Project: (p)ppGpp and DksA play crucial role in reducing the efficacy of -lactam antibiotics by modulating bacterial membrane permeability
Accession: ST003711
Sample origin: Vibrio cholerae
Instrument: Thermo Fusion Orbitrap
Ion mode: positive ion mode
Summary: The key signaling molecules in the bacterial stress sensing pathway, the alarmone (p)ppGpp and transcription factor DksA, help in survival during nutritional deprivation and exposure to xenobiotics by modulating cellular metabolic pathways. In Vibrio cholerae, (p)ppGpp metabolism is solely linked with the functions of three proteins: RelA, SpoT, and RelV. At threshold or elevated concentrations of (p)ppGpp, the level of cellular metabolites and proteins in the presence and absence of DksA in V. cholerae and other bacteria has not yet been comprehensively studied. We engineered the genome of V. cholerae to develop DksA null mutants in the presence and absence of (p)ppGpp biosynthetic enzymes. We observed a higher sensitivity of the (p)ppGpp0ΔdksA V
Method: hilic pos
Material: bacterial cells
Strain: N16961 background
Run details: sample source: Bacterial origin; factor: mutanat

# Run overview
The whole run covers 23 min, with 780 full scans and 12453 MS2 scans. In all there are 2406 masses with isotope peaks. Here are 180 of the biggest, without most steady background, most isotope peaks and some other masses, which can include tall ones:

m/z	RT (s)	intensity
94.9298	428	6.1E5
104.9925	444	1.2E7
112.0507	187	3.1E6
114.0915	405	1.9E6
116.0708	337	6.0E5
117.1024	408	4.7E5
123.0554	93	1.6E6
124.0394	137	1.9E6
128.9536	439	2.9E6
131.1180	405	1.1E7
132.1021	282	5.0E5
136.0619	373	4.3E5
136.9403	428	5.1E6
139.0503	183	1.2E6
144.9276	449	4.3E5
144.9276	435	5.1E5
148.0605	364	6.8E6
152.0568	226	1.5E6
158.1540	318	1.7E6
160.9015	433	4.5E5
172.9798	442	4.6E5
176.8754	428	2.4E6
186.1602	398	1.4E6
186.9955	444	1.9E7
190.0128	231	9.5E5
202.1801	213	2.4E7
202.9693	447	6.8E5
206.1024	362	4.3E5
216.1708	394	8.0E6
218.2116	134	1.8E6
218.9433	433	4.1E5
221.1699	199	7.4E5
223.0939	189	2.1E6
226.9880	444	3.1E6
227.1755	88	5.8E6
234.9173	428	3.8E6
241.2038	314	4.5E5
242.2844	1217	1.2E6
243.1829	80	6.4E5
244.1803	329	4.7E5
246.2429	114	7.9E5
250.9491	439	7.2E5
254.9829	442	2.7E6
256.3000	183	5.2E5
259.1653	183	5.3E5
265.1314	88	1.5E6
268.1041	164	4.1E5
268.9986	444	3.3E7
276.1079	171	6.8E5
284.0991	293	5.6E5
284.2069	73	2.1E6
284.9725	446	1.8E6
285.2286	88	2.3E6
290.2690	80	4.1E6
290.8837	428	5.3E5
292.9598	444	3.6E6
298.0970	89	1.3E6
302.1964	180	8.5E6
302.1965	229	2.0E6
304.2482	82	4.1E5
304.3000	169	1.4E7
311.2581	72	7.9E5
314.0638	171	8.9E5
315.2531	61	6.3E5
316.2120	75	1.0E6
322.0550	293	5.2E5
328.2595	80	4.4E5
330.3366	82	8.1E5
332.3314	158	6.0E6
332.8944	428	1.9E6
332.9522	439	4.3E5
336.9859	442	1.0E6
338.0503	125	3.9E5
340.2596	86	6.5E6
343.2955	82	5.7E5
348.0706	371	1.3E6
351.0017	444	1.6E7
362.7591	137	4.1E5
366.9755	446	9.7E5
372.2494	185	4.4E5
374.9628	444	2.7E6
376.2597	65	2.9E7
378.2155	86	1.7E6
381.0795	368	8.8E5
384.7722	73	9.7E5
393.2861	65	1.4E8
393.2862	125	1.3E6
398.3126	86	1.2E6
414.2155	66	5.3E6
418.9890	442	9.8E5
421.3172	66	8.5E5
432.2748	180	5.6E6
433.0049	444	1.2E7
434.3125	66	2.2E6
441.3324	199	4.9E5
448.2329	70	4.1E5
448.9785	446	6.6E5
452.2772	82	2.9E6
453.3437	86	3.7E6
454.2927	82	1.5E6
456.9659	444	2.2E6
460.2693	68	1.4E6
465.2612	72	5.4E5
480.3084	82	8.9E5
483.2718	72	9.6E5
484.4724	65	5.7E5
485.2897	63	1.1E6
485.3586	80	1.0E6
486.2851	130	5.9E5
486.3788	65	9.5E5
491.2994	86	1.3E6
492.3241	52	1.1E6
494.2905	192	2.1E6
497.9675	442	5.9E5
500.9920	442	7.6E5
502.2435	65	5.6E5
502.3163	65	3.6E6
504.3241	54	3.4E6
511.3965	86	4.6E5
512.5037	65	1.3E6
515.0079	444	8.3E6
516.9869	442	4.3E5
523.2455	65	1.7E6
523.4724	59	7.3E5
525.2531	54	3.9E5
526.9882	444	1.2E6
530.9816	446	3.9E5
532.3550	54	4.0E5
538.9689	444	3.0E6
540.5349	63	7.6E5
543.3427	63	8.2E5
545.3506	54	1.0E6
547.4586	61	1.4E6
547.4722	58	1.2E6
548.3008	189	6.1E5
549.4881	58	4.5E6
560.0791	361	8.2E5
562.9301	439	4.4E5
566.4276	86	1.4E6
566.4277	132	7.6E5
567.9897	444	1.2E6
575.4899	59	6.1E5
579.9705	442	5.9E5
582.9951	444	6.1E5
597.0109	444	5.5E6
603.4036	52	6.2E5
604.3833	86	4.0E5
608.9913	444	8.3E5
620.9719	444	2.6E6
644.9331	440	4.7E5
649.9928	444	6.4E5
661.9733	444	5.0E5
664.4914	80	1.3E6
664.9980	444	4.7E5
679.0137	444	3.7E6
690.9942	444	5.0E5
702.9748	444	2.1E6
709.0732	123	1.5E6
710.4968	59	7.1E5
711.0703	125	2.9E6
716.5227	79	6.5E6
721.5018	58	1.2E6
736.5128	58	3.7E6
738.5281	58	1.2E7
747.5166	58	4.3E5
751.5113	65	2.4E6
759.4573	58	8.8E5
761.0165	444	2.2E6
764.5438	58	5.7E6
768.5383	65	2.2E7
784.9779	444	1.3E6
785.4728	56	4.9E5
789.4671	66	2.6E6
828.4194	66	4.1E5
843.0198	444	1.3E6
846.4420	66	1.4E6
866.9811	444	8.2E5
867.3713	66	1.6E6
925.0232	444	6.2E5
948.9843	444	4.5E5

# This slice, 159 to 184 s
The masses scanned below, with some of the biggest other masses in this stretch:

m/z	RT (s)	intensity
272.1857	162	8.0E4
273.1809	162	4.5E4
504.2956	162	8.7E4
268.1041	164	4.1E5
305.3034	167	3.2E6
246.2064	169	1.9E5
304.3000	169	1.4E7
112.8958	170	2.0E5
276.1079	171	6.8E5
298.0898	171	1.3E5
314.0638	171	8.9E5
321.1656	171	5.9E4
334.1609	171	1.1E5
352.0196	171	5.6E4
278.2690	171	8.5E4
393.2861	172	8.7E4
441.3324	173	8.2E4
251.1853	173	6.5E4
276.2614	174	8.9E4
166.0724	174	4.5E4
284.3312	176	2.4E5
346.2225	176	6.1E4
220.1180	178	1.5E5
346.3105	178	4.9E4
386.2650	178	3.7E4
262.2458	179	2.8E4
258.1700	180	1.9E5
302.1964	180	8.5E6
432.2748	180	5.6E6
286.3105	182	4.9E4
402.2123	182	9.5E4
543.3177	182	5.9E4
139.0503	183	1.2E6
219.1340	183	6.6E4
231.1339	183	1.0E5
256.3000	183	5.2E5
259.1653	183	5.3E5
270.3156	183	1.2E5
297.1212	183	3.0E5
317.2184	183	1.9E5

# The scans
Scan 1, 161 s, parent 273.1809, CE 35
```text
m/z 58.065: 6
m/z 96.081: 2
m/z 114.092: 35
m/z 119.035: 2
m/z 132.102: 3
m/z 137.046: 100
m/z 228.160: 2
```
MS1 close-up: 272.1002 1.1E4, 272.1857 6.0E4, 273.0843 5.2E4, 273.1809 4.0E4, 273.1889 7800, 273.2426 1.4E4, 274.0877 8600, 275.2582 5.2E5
Composition C13H25N2O4+; not identified further. This scan alone may not settle the call. The spectrum may be mixed.

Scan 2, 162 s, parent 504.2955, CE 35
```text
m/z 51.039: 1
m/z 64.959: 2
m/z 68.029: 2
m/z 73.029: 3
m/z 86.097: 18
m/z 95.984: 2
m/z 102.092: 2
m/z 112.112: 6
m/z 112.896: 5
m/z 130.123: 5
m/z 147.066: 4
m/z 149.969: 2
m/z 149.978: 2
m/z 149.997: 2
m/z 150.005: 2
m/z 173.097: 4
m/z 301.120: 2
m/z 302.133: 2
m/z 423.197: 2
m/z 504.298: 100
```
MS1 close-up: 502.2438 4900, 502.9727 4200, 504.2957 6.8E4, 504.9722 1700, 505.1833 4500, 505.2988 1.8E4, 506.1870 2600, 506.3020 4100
No formula scored well. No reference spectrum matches.

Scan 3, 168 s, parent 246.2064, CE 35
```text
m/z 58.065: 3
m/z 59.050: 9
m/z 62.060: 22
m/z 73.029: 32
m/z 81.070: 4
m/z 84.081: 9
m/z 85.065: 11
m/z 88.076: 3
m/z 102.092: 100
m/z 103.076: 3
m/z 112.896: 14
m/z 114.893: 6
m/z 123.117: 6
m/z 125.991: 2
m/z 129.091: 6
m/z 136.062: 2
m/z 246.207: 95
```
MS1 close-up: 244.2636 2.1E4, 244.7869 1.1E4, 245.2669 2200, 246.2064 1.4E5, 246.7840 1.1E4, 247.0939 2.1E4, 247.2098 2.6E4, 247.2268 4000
Composition C13H28NO3+; not identified further. Confidence 0.98.
Assigned peaks:
- 59.050 C3H7O+
- 62.060 C2H8NO+
- 73.029 C3H5O2+
- 81.070 C6H9+
- 84.081 C5H10N+
- 85.065 C5H9O+
- 102.092 C5H12NO+
- 123.117 C9H15+
- 129.091 C7H13O2+
- 246.207 precursor

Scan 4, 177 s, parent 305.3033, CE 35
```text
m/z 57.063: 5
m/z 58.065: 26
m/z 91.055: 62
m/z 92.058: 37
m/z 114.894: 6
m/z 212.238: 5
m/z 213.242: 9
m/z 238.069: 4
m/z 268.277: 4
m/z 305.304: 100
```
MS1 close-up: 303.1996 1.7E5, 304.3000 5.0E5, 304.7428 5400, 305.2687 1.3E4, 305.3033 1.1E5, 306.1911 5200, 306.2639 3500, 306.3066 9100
Composition C21H38N+; not identified further. Confidence 0.97. Likely class: Benzene and substituted derivatives. What was isolated is the M+1 isotope of that ion.

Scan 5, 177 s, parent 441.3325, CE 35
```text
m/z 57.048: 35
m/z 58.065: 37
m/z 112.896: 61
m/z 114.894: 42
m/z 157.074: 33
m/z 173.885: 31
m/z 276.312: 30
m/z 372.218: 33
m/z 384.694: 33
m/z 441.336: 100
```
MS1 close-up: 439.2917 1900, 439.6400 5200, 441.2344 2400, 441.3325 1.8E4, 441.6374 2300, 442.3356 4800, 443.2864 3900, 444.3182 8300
Tentative composition C24H45N2O5+. This scan alone may not settle the call. Some main peaks are unassigned, so the spectrum may be mixed.

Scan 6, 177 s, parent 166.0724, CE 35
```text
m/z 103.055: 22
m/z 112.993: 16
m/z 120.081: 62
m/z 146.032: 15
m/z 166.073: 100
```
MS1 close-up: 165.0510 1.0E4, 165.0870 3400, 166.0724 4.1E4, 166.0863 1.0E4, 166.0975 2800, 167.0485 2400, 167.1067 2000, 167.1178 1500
Composition C6H8N5O+; not identified further. This scan alone may not settle the call. Some main peaks are unassigned, so the spectrum may be mixed.

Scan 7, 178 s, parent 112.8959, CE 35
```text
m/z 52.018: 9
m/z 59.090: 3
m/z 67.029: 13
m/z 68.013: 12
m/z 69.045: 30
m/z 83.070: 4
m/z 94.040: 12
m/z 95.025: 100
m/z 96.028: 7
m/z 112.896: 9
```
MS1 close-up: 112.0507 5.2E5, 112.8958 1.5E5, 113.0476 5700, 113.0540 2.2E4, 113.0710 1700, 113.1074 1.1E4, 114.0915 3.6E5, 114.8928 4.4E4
No formula scored well. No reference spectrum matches.

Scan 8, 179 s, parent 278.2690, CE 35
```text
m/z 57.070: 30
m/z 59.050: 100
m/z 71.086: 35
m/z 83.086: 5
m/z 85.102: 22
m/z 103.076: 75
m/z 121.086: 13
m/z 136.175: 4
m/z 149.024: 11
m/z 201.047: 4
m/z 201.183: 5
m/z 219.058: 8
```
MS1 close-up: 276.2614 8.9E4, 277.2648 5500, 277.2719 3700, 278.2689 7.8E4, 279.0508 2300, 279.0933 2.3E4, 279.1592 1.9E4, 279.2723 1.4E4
[M+NH4]+ of C15H32O3; a weak lead is 1-[2-(2-methoxyethoxy)ethoxy]decane, CCCCCCCCCCOCCOCCOC or something close to it. Confidence 0.52.
Assigned peaks:
- 57.070 C4H9+
- 59.050 C3H7O+
- 71.086 C5H11+
- 83.086 C6H11+
- 85.102 C6H13+
- 103.076 C5H11O2+
- 121.086 C5H13O3+

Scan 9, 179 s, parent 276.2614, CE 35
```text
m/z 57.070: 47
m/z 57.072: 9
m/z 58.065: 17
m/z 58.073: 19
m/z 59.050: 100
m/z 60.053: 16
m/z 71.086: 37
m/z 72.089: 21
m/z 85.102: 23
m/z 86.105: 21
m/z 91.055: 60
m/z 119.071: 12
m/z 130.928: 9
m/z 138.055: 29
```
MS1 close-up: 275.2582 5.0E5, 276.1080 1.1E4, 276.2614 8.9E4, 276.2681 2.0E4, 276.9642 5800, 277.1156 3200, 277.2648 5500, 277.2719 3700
Likely formula C16H34O3 ([M+H]+, ion C16H35O3+). What was isolated is the M+1 isotope of that ion. Confidence 0.91.

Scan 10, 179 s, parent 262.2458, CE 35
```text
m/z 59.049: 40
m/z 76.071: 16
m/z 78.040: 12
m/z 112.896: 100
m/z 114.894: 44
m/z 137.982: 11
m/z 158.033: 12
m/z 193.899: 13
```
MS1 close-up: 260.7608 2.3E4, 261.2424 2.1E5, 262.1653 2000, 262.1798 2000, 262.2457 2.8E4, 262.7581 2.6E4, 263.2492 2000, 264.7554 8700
Composition C15H33O3+; not identified further. What was isolated is the M+1 isotope of that ion. The spectrum may be mixed.

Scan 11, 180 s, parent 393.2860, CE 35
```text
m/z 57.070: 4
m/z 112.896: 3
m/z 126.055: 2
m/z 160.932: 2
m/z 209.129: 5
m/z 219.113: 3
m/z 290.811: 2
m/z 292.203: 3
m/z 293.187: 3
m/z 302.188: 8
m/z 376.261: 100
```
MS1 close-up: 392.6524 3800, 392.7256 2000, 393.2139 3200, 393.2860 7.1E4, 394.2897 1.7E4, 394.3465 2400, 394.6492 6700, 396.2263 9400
[M+NH4]+ of C21H33N3O3; best candidate, uncertain: CC(C)(C)C(=O)Nc1cc(NC(=O)C(C)(C)C)cc(NC(=O)C(C)(C)C)c1. Confidence 0.63. Likely class: Benzene and substituted derivatives.
Assigned peaks:
- 209.129 C11H17N2O2+
- 376.261 C21H34N3O3+ (NH3 lost)
Candidates for C21H33N3O3 [M+NH4]+, with the chance of each:
- CC(C)(C)C(=O)Nc1cc(NC(=O)C(C)(C)C)cc(NC(=O)C(C)(C)C)c1, p=0.63
- N-[3,5-bis(2-methylbutanoylamino)phenyl]-2-methylbutanamide, CCC(C)C(=O)Nc1cc(NC(=O)C(C)CC)cc(NC(=O)C(C)CC)c1, p=0.05
- other, p=0.32

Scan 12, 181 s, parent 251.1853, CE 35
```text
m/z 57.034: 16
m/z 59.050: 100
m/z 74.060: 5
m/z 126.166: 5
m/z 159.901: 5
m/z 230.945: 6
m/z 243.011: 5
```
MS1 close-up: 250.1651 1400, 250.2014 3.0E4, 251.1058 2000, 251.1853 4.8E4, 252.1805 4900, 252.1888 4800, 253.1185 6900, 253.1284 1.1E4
[M+H]+ of C12H26O5; best candidate, uncertain: Tetrapropylene glycol, CC(O)COC(C)COC(C)COC(C)CO. Confidence 0.65.
Assigned peaks:
- 57.034 C3H5O+
- 59.050 C3H7O+
Candidates for C12H26O5 [M+H]+, with the chance of each:
- Tetrapropylene glycol, CC(O)COC(C)COC(C)COC(C)CO, p=0.65
- CC(O)COC(C)COCC(C)OCC(C)O, p=0.03
- other, p=0.32

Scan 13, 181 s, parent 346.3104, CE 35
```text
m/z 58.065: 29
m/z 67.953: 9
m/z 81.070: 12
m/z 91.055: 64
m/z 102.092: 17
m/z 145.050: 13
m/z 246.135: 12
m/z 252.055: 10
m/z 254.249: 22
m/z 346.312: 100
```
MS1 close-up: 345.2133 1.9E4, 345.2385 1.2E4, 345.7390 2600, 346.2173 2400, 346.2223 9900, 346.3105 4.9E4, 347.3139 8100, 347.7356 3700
[M]+ of C23H40NO; a weak lead is CC(=O)CCCCCCCCCCCC[N+](C)(C)Cc1ccccc1 or something close to it. Confidence 0.58.
Assigned peaks:
- 58.065 C3H8N+
- 81.070 C6H9+
- 91.055 C7H7+
- 102.092 C5H12NO+
- 254.249 C16H32NO+ (C7H8 lost)
- 346.312 precursor

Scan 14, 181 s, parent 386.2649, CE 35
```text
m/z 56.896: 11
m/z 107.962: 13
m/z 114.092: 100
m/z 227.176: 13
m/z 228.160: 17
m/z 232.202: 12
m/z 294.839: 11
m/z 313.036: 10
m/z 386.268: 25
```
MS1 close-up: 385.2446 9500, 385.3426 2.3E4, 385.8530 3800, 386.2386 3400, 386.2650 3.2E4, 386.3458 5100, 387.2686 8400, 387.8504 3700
Tentative composition C19H36N3O5+. Confidence 0.52.
Assigned peaks:
- 114.092 C6H12NO+
- 227.176 C12H23N2O2+
- 228.160 C12H22NO3+
- 232.202 C11H26N3O2+
- 386.268 precursor

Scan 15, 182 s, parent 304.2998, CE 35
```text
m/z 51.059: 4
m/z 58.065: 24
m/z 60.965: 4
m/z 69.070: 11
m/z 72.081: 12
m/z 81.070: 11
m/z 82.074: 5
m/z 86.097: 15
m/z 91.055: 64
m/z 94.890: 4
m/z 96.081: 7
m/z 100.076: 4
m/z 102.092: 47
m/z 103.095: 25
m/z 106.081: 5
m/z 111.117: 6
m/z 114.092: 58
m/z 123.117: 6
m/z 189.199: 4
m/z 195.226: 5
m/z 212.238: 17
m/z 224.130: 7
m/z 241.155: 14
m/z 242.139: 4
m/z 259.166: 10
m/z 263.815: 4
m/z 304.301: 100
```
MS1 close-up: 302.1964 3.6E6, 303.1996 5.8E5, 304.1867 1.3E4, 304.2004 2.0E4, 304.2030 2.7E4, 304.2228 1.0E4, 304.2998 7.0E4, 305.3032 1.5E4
[M]+ of C21H38N; a weak lead is Benzododecinium, CCCCCCCCCCCC[N+](C)(C)Cc1ccccc1 or something close to it. Confidence 0.57. The spectrum may be mixed.
Assigned peaks:
- 58.065 C3H8N+
- 69.070 C5H9+
- 72.081 C4H10N+
- 81.070 C6H9+
- 86.097 C5H12N+
- 91.055 C7H7+
- 96.081 C6H10N+
- 111.117 C8H15+
- 123.117 C9H15+
- 212.238 C14H30N+ (C7H8 lost)
- 304.301 precursor

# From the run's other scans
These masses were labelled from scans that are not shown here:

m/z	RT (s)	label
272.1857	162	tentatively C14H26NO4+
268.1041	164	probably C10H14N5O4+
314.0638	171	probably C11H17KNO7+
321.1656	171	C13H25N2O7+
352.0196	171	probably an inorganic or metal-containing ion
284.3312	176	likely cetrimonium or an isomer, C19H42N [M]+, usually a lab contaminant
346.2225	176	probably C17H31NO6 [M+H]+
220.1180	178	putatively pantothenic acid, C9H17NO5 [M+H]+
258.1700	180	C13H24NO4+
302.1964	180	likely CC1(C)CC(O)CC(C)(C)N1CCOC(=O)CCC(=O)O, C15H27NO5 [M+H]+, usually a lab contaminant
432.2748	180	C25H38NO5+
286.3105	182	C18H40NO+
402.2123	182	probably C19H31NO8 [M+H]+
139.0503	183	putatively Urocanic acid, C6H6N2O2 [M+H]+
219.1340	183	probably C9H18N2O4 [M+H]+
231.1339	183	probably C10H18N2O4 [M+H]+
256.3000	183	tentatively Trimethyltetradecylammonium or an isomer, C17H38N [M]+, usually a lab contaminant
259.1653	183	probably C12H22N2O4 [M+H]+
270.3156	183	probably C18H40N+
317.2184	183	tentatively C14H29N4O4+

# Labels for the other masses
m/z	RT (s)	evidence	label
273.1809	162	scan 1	probably C13H25N2O4+ (the spectrum may be mixed)
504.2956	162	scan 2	unknown
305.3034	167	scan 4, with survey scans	probably an isotope peak of 304.3000
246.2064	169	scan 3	C13H28NO3+
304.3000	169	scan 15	tentatively Benzododecinium or an isomer, C21H38N [M]+ (the spectrum may be mixed), usually a lab contaminant
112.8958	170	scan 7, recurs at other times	unknown (perhaps background, or a peak's tail)
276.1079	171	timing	probably [M+H]+ of the molecule that gives 314.0638 (C11H17NO7)
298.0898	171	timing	probably [M+Na]+ of the molecule that gives 314.0638 (C11H17NO7)
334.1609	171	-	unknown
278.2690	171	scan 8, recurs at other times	tentatively 1-[2-(2-methoxyethoxy)ethoxy]decane or an isomer, C15H32O3 [M+NH4]+, usually a lab contaminant (perhaps background, or a peak's tail)
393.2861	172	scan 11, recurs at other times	tentatively CC(C)(C)C(=O)Nc1cc(NC(=O)C(C)(C)C)cc(NC(=O)C(C)(C)C)c1, C21H33N3O3 [M+NH4]+, usually a lab contaminant (perhaps background, or a peak's tail)
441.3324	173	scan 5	tentatively C24H45N2O5+ (the spectrum may be mixed)
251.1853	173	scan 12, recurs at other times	tentatively Tetrapropylene glycol, C12H26O5 [M+H]+, usually a lab contaminant (perhaps background, or a peak's tail)
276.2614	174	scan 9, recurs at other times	perhaps an isotope peak of C16H35O3+ (perhaps background, or a peak's tail)
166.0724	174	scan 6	probably C6H8N5O+ (the spectrum may be mixed)
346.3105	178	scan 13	tentatively CC(=O)CCCCCCCCCCCC[N+](C)(C)Cc1ccccc1 or an isomer, C23H40NO [M]+, usually a lab contaminant
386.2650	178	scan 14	tentatively C19H36N3O5+
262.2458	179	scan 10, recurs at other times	perhaps an isotope peak of C15H33O3+ (perhaps background, or a peak's tail)
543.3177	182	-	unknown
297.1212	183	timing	probably [M+K]+ of the molecule that gives 259.1653 (C12H22N2O4)

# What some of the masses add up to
- At 171 s, 3 masses probably come from one molecule, C11H17NO7: 314.0638 [M+K]+, 276.1079 [M+H]+ and 298.0898 [M+Na]+.
- At 183 s, 2 masses probably come from one molecule, C12H22N2O4: 259.1653 [M+H]+ and 297.1212 [M+K]+.